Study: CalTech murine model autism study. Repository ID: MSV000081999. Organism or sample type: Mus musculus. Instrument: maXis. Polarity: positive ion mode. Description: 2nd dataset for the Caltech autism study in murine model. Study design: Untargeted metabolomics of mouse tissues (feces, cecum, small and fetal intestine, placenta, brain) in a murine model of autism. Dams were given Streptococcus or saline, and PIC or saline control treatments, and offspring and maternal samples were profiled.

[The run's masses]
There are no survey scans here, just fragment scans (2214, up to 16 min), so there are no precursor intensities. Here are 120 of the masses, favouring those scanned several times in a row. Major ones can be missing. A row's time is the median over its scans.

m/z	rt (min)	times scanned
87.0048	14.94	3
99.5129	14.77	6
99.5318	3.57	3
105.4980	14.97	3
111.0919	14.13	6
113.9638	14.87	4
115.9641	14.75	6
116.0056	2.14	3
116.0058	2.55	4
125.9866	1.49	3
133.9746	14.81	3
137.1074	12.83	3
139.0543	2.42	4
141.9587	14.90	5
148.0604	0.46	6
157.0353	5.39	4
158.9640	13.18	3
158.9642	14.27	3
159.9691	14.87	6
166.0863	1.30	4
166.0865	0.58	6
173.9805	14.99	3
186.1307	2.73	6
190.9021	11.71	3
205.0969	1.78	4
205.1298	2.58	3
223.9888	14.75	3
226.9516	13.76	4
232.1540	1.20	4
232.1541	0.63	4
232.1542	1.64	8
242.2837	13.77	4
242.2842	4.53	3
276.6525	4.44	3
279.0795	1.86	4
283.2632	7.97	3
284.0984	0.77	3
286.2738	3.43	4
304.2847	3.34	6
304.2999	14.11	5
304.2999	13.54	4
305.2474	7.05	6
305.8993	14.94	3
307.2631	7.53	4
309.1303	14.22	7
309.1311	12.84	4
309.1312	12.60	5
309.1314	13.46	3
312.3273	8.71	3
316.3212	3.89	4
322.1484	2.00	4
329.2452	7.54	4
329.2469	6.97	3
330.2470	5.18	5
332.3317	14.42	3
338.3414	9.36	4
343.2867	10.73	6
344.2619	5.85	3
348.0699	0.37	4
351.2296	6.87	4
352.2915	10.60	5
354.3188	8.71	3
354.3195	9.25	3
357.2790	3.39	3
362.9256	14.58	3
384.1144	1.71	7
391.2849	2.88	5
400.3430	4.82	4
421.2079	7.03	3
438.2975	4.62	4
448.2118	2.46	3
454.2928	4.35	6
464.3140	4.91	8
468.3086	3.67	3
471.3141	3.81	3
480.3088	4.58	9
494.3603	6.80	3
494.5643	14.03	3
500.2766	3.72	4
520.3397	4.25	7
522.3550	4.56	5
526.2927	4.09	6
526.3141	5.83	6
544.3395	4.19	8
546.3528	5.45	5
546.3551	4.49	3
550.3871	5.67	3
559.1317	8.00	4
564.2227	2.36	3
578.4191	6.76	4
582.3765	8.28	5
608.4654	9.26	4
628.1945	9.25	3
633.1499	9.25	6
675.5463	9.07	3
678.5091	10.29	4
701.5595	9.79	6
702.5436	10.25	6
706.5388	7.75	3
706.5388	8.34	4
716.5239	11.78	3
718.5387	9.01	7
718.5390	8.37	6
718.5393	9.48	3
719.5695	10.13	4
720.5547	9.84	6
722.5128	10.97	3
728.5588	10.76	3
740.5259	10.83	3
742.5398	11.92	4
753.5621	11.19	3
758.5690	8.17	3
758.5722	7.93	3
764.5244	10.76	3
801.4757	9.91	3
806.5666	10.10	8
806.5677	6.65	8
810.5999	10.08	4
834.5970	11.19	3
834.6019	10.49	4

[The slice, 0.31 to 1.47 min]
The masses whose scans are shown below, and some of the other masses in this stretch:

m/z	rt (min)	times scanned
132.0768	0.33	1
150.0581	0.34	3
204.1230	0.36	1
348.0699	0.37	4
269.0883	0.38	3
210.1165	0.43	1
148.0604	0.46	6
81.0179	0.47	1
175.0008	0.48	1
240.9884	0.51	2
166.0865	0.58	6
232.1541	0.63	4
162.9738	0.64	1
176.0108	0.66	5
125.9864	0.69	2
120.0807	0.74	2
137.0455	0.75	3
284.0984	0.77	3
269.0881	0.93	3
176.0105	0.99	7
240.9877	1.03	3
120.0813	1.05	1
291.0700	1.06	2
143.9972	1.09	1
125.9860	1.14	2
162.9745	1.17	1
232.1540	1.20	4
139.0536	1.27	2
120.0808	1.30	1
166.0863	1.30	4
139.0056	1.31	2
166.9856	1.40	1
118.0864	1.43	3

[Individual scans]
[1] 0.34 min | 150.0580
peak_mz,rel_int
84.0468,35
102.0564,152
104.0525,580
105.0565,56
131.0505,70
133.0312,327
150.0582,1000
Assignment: [M+H]+ of C5H11NO2S, probably Methionine, CSCCC(N)C(=O)O. (p = 0.84). Class: Carboxylic acids and derivatives. A better scan would help confirm this.
Peak formulas, by exact mass:
- 150.0582: C5H12NO2S+ (precursor)
- 133.0312: C5H9O2S+ (NH3 lost)
- 104.0525: C4H10NS+ (CH2O2 lost)
Possible structures for C5H11NO2S [M+H]+ (probability):
- Methionine, CSCCC(N)C(=O)O 84%
- none of these 16%

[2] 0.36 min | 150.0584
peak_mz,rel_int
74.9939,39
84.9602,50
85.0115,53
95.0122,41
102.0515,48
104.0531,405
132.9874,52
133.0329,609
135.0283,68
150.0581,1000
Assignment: The ion is C5H12NO2S+. A better scan would help confirm this.

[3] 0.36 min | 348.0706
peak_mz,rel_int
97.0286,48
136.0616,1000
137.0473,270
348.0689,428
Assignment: [M+H]+ of C10H14N5O7P, probably adenosine 5'-monophosphate, Nc1ncnc2c1ncn2C1OC(COP(=O)(O)O)C(O)C1O. (p = 0.80).
Peak formulas, by exact mass:
- 348.0689: C10H15N5O7P+ (precursor)
- 136.0616: C5H6N5+ protonated adenine
- 97.0286: C5H5O2+
Possible structures for C10H14N5O7P [M+H]+ (probability):
- adenosine 5'-monophosphate, Nc1ncnc2c1ncn2C1OC(COP(=O)(O)O)C(O)C1O 80%
- 3'-AMP, Nc1ncnc2c1ncn2C1OC(CO)C(OP(=O)(O)O)C1O 3%
- none of these 17%

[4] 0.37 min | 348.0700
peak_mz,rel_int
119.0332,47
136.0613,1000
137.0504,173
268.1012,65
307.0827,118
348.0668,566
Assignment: C10H15N5O7P+; most likely C10H14N5O7P as [M+H]+. No structure assigned. (p = 0.91). Class: Purine nucleotides.
Peak formulas, by exact mass:
- 348.0668: C10H15N5O7P+ (precursor)
- 119.0332: C4H7O4+
Possible structures for C10H14N5O7P [M+H]+ (probability):
- 2'-Adenylic acid, Nc1ncnc2c1ncn2C1OC(CO)C(O)C1OP(=O)(O)O 25%
- adenosine 5'-monophosphate, Nc1ncnc2c1ncn2C1OC(COP(=O)(O)O)C(O)C1O 6%
- 3'-AMP, Nc1ncnc2c1ncn2C1OC(CO)C(OP(=O)(O)O)C1O 6%
- Alpha-adenosine monophosphate, Nc1ncnc2ncn(C3OC(COP(=O)(O)O)C(O)C3O)c12 4%
- N=c1ncn(C2OC(COP(=O)(O)O)C(O)C2O)c2nc[nH]c12 4%
- none of these 55%

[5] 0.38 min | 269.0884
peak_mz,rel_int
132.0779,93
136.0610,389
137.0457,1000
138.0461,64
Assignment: [M+H]+ of C10H12N4O5, probably Inosine, O=c1nc[nH]c2c1ncn2C1OC(CO)C(O)C1O. (p = 0.88).
Peak formulas, by exact mass:
- 137.0457: C5H5N4O+ (*n1cnc2c(=O)nc[nH]c21)
- 136.0610: C4H10NO4+
Possible structures for C10H12N4O5 [M+H]+ (probability):
- Inosine, O=c1nc[nH]c2c1ncn2C1OC(CO)C(O)C1O 88%
- none of these 12%

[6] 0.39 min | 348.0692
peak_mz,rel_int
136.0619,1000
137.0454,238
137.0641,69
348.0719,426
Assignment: [M+H]+ of C10H14N5O7P, probably adenosine 5'-monophosphate, Nc1ncnc2c1ncn2C1OC(COP(=O)(O)O)C(O)C1O. (p = 0.78).
Peak formulas, by exact mass:
- 348.0719: C10H15N5O7P+ (precursor)
- 137.0454: C5H5N4O+
- 136.0619: C5H6N5+ protonated adenine
Possible structures for C10H14N5O7P [M+H]+ (probability):
- adenosine 5'-monophosphate, Nc1ncnc2c1ncn2C1OC(COP(=O)(O)O)C(O)C1O 78%
- 3'-AMP, Nc1ncnc2c1ncn2C1OC(CO)C(OP(=O)(O)O)C1O 3%
- none of these 19%

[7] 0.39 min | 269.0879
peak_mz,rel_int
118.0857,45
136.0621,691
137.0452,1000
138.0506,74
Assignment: [M+H]+ of C10H12N4O5, probably Inosine, O=c1nc[nH]c2c1ncn2C1OC(CO)C(O)C1O. (p = 0.71).
Peak formulas, by exact mass:
- 137.0452: C5H5N4O+ (*n1cnc2c(=O)nc[nH]c21)
- 136.0621: C7H8N2O+•
Possible structures for C10H12N4O5 [M+H]+ (probability):
- Inosine, O=c1nc[nH]c2c1ncn2C1OC(CO)C(O)C1O 71%
- Allopurinol riboside, OCC1OC(n2ncc3c(O)ncnc32)C(O)C1O 18%
- none of these 11%

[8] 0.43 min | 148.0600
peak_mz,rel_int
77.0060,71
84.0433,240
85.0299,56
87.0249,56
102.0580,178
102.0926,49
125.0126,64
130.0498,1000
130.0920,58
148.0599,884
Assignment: [M+H]+ of C5H9NO4; best candidate, uncertain: glutamic acid, NC(CCC(=O)O)C(=O)O. A better scan would help confirm this. (p = 0.60).
Peak formulas, by exact mass:
- 148.0599: C5H10NO4+ (precursor)
- 130.0498: C5H8NO3+ (H2O lost)
- 84.0433: C4H6NO+ (CH2O2 + H2O lost)
Possible structures for C5H9NO4 [M+H]+ (probability):
- glutamic acid, NC(CCC(=O)O)C(=O)O 60%
- none of these 40%

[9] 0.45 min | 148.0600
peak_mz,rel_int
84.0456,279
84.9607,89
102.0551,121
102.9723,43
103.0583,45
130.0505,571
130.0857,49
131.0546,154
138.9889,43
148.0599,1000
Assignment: [M+H]+ of C5H9NO4, probably glutamic acid, NC(CCC(=O)O)C(=O)O. A better scan would help confirm this. (p = 0.86).
Peak formulas, by exact mass:
- 148.0599: C5H10NO4+ (precursor)
- 130.0505: C5H8NO3+ (H2O lost)
- 102.0551: C4H8NO2+ (CH2O2 lost)
Possible structures for C5H9NO4 [M+H]+ (probability):
- glutamic acid, NC(CCC(=O)O)C(=O)O 86%
- none of these 14%

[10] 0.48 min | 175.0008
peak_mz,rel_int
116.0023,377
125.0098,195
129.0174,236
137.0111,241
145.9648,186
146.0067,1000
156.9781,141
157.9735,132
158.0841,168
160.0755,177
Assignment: Precursor loses NH3 to 157.9735. No confident formula. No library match.

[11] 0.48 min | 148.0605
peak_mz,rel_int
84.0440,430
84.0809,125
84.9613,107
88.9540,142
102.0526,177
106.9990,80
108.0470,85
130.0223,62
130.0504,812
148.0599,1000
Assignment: [M+H]+ of C5H9NO4; best candidate, uncertain: glutamic acid, NC(CCC(=O)O)C(=O)O. (p = 0.62). Class: Carboxylic acids and derivatives. A better scan would help confirm this.
Peak formulas, by exact mass:
- 148.0599: C5H10NO4+ (precursor)
- 130.0504: C5H8NO3+ (H2O lost)
- 84.0440: C4H6NO+ (CH2O2 + H2O lost)
Possible structures for C5H9NO4 [M+H]+ (probability):
- glutamic acid, NC(CCC(=O)O)C(=O)O 62%
- none of these 38%

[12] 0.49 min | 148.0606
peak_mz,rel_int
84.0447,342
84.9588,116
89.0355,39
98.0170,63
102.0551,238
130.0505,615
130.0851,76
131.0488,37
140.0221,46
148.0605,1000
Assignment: [M+H]+ of C5H9NO4, probably glutamic acid, NC(CCC(=O)O)C(=O)O. (p = 0.87). Class: Carboxylic acids and derivatives. A better scan would help confirm this.
Peak formulas, by exact mass:
- 148.0605: C5H10NO4+ (precursor)
- 130.0505: C5H8NO3+ (H2O lost)
- 102.0551: C4H8NO2+ (CH2O2 lost)
- 84.0447: C4H6NO+ (CH2O2 + H2O lost)
Possible structures for C5H9NO4 [M+H]+ (probability):
- glutamic acid, NC(CCC(=O)O)C(=O)O 87%
- none of these 13%

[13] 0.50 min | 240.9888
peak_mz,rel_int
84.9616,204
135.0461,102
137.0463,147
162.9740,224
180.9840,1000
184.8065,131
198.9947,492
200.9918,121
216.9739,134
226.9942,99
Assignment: Likely inorganic or metal-containing ion. A better scan would help confirm this. (p = 0.78)

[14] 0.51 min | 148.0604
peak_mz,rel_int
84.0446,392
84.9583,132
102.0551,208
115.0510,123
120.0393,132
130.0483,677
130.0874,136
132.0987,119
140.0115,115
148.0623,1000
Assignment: Precursor loses CH2O2 to 102.0551, CH2O2 + H2O to 84.0446. Small ions: 102.0551 C4H8NO2+, 84.0446 C4H6NO+. Commonly read as 84.0446 (glutamate or glutamine fragment), though other structures fit. No confident formula. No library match.

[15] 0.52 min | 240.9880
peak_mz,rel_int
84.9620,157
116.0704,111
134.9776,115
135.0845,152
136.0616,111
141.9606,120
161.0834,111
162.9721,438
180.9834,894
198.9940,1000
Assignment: Likely inorganic or metal-containing ion. (p = 0.80)

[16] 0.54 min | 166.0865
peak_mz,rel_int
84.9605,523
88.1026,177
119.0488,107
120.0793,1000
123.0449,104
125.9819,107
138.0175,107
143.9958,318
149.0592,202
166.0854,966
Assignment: The ion is C9H12NO2+.

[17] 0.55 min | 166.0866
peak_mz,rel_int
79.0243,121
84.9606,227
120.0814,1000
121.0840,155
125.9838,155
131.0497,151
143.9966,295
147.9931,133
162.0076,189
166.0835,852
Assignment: Precursor loses H2O + NH3 to 131.0497, CH2O2 to 120.0814. Formula candidates: C9H12NO2+ 0.76. The first would be C9H11NO2 as [M+H]+. Assuming C9H12NO2+: peaks explained: 131.0497 C9H7O+, 120.0814 C8H10N+. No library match.

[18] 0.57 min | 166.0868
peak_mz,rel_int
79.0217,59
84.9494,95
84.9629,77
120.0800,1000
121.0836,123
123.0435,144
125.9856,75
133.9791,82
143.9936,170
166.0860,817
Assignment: [M+H]+ of C9H11NO2, probably Phenylalanine, NC(Cc1ccccc1)C(=O)O. A better scan would help confirm this. (p = 0.89).
Peak formulas, by exact mass:
- 166.0860: C9H12NO2+ (precursor)
- 123.0435: C7H7O2+ (C2H5N lost)
- 120.0800: C8H10N+ phenylalanine immonium
Possible structures for C9H11NO2 [M+H]+ (probability):
- Phenylalanine, NC(Cc1ccccc1)C(=O)O 89%
- none of these 11%

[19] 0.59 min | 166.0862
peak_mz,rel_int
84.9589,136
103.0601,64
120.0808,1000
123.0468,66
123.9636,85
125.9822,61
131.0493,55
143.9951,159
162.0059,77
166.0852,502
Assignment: [M+H]+ of C9H11NO2, probably Phenylalanine, NC(Cc1ccccc1)C(=O)O. A better scan would help confirm this. (p = 0.82).
Peak formulas, by exact mass:
- 166.0852: C9H12NO2+ (precursor)
- 131.0493: C9H7O+ (H2O + NH3 lost)
- 120.0808: C8H10N+ phenylalanine immonium
Possible structures for C9H11NO2 [M+H]+ (probability):
- Phenylalanine, NC(Cc1ccccc1)C(=O)O 82%
- none of these 18%

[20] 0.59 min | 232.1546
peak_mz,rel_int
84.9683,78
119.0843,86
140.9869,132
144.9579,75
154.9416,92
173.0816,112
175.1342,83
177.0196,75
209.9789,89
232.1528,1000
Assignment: Tentative composition C11H22NO4+. A better scan would help confirm this.

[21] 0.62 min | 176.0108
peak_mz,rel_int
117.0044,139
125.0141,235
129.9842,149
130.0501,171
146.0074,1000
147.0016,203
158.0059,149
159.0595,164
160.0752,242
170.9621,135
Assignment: No confident formula. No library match.

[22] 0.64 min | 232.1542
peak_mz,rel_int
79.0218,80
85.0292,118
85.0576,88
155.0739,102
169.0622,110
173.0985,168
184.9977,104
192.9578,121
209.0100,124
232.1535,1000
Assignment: The ion is C11H22NO4+. A better scan would help confirm this.

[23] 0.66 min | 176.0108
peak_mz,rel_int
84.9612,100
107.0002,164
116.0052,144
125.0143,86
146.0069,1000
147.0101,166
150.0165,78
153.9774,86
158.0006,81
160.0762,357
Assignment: No confident formula. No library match.

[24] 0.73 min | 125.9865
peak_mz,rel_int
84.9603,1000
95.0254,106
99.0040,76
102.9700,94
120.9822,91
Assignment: Likely calcium adduct ion: CaC3H4NO2+. (p = 0.65)

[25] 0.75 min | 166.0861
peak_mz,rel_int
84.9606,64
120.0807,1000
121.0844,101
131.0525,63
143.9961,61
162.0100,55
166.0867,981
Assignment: Phenylalanine, NC(Cc1ccccc1)C(=O)O; C9H11NO2, [M+H]+. No standard was run. A better scan would help confirm this. (p = 0.90).
Peak formulas, by exact mass:
- 166.0867: C9H12NO2+ (precursor)
- 120.0807: C8H10N+ phenylalanine immonium
Possible structures for C9H11NO2 [M+H]+ (probability):
- Phenylalanine, NC(Cc1ccccc1)C(=O)O 90%
- none of these 10%

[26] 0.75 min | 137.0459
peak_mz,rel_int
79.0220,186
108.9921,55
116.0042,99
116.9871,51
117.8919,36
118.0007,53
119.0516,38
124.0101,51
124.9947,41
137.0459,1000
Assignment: C5H5N4O+; most likely C5H4N4O as [M+H]+. No structure assigned.

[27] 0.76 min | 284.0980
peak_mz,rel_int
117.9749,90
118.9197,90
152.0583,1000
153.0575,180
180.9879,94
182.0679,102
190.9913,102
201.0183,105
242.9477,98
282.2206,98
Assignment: Tentative composition C10H14N5O5+. (p = 0.90).
Peak formulas, by exact mass:
- 152.0583: C7H8N2O2+•
Possible structures for C10H13N5O5 [M+H]+ (probability):
- Crotonoside, Nc1nc(O)nc2c1ncn2C1OC(CO)C(O)C1O 13%
- none of these 87%

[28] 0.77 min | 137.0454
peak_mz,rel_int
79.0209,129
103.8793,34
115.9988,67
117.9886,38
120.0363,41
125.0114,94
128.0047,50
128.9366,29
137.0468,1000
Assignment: Tentative composition C5H5N4O+. A better scan would help confirm this.

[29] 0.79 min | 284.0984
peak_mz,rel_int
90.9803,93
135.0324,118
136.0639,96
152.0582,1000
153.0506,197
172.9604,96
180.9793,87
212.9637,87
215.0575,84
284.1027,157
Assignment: The ion is C10H14N5O5+. A better scan would help confirm this. (p = 0.94).
Peak formulas, by exact mass:
- 153.0506: C3H9N2O5+
- 152.0582: C7H8N2O2+•

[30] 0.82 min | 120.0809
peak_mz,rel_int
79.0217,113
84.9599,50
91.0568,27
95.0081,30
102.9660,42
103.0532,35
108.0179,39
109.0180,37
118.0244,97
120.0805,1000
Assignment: The ion is C8H10N+. A better scan would help confirm this.

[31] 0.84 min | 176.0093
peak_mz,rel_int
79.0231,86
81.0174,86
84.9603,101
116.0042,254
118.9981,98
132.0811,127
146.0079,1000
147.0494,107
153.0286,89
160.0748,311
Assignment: No confident formula. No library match.

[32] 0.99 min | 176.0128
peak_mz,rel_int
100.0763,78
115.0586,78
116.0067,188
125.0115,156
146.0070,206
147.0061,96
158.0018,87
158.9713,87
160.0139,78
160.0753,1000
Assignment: No confident formula. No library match.

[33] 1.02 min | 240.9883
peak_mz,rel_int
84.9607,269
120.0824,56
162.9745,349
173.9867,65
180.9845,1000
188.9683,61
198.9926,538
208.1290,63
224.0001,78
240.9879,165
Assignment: Likely inorganic or metal-containing ion. (p = 0.80)

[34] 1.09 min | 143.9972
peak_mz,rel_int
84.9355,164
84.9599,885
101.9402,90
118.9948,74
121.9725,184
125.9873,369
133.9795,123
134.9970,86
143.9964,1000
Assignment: Precursor loses H2O to 125.9873. Formula candidates: C3H8Cl2NO+ 0.10. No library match.

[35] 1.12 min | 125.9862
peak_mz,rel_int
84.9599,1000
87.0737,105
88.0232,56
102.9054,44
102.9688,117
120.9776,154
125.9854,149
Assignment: Likely calcium adduct ion: CaC3H4NO2+. (p = 0.65)

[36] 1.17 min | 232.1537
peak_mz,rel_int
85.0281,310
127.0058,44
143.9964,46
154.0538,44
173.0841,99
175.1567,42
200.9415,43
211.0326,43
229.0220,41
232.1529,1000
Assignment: The ion is C11H22NO4+.

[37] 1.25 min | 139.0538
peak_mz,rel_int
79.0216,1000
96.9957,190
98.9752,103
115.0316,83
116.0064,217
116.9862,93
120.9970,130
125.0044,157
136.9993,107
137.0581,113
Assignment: The ion is C3H11N2O2S+. A better scan would help confirm this.

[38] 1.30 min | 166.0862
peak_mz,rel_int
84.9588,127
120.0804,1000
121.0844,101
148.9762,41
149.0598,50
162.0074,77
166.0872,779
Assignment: C9H12NO2+; most likely C9H11NO2 as [M+H]+. No structure assigned. A better scan would help confirm this. (p = 0.86).
Peak formulas, by exact mass:
- 166.0872: C9H12NO2+ (precursor)
- 149.0598: C9H9O2+ (NH3 lost)
- 120.0804: C8H10N+ (CH2O2 lost)
Possible structures for C9H11NO2 [M+H]+ (probability):
- Phenylalanine, NC(Cc1ccccc1)C(=O)O 17%
- none of these 83%

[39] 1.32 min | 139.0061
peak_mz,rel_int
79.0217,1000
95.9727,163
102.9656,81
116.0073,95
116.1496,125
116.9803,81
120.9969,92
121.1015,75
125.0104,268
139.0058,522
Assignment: C3H7O4S+; most likely C3H6O4S as [M+H]+. No structure assigned. A better scan would help confirm this. (p = 0.79)

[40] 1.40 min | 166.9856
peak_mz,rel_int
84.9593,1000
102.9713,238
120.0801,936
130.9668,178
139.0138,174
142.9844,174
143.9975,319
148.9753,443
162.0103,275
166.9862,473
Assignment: Likely inorganic or metal-containing ion. (p = 0.80)

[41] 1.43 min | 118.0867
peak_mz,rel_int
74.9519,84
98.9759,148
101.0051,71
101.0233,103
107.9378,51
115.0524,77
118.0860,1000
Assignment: Tentative composition C5H12NO2+.

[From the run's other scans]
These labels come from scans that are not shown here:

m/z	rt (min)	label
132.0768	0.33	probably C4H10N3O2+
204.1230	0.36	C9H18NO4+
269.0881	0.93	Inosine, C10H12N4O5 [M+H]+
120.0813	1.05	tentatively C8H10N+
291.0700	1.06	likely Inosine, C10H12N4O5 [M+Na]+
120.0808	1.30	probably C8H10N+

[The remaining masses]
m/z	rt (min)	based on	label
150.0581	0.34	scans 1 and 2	likely Methionine, C5H11NO2S [M+H]+
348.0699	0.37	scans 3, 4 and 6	likely adenosine 5'-monophosphate, C10H14N5O7P [M+H]+
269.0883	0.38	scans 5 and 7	likely Inosine, C10H12N4O5 [M+H]+
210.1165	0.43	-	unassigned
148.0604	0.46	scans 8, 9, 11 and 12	likely glutamic acid, C5H9NO4 [M+H]+
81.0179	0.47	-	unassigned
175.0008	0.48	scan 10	unassigned
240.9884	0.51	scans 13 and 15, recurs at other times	probably an inorganic or metal-containing ion (perhaps background, or a peak's tail)
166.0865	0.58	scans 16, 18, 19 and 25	likely Phenylalanine, C9H11NO2 [M+H]+
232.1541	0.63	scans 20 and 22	tentatively C11H22NO4+
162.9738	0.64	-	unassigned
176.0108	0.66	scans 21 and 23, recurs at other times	unassigned (perhaps background, or a peak's tail)
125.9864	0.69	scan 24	probably a calcium adduct ion
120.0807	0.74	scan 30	probably C8H10N+
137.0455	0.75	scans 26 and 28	probably C5H4N4O [M+H]+
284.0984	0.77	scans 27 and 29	tentatively C10H14N5O5+
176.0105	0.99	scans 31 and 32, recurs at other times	unassigned (perhaps background, or a peak's tail)
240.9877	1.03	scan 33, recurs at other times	probably an inorganic or metal-containing ion (perhaps background, or a peak's tail)
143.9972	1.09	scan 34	unassigned
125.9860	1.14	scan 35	probably a calcium adduct ion
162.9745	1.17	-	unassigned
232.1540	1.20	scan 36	probably C11H22NO4+
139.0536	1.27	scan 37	probably C3H11N2O2S+
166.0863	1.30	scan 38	probably C9H11NO2 [M+H]+
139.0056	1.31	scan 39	probably C3H6O4S [M+H]+
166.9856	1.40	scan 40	probably an inorganic or metal-containing ion
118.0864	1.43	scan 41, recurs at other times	tentatively C5H12NO2+ (perhaps background, or a peak's tail)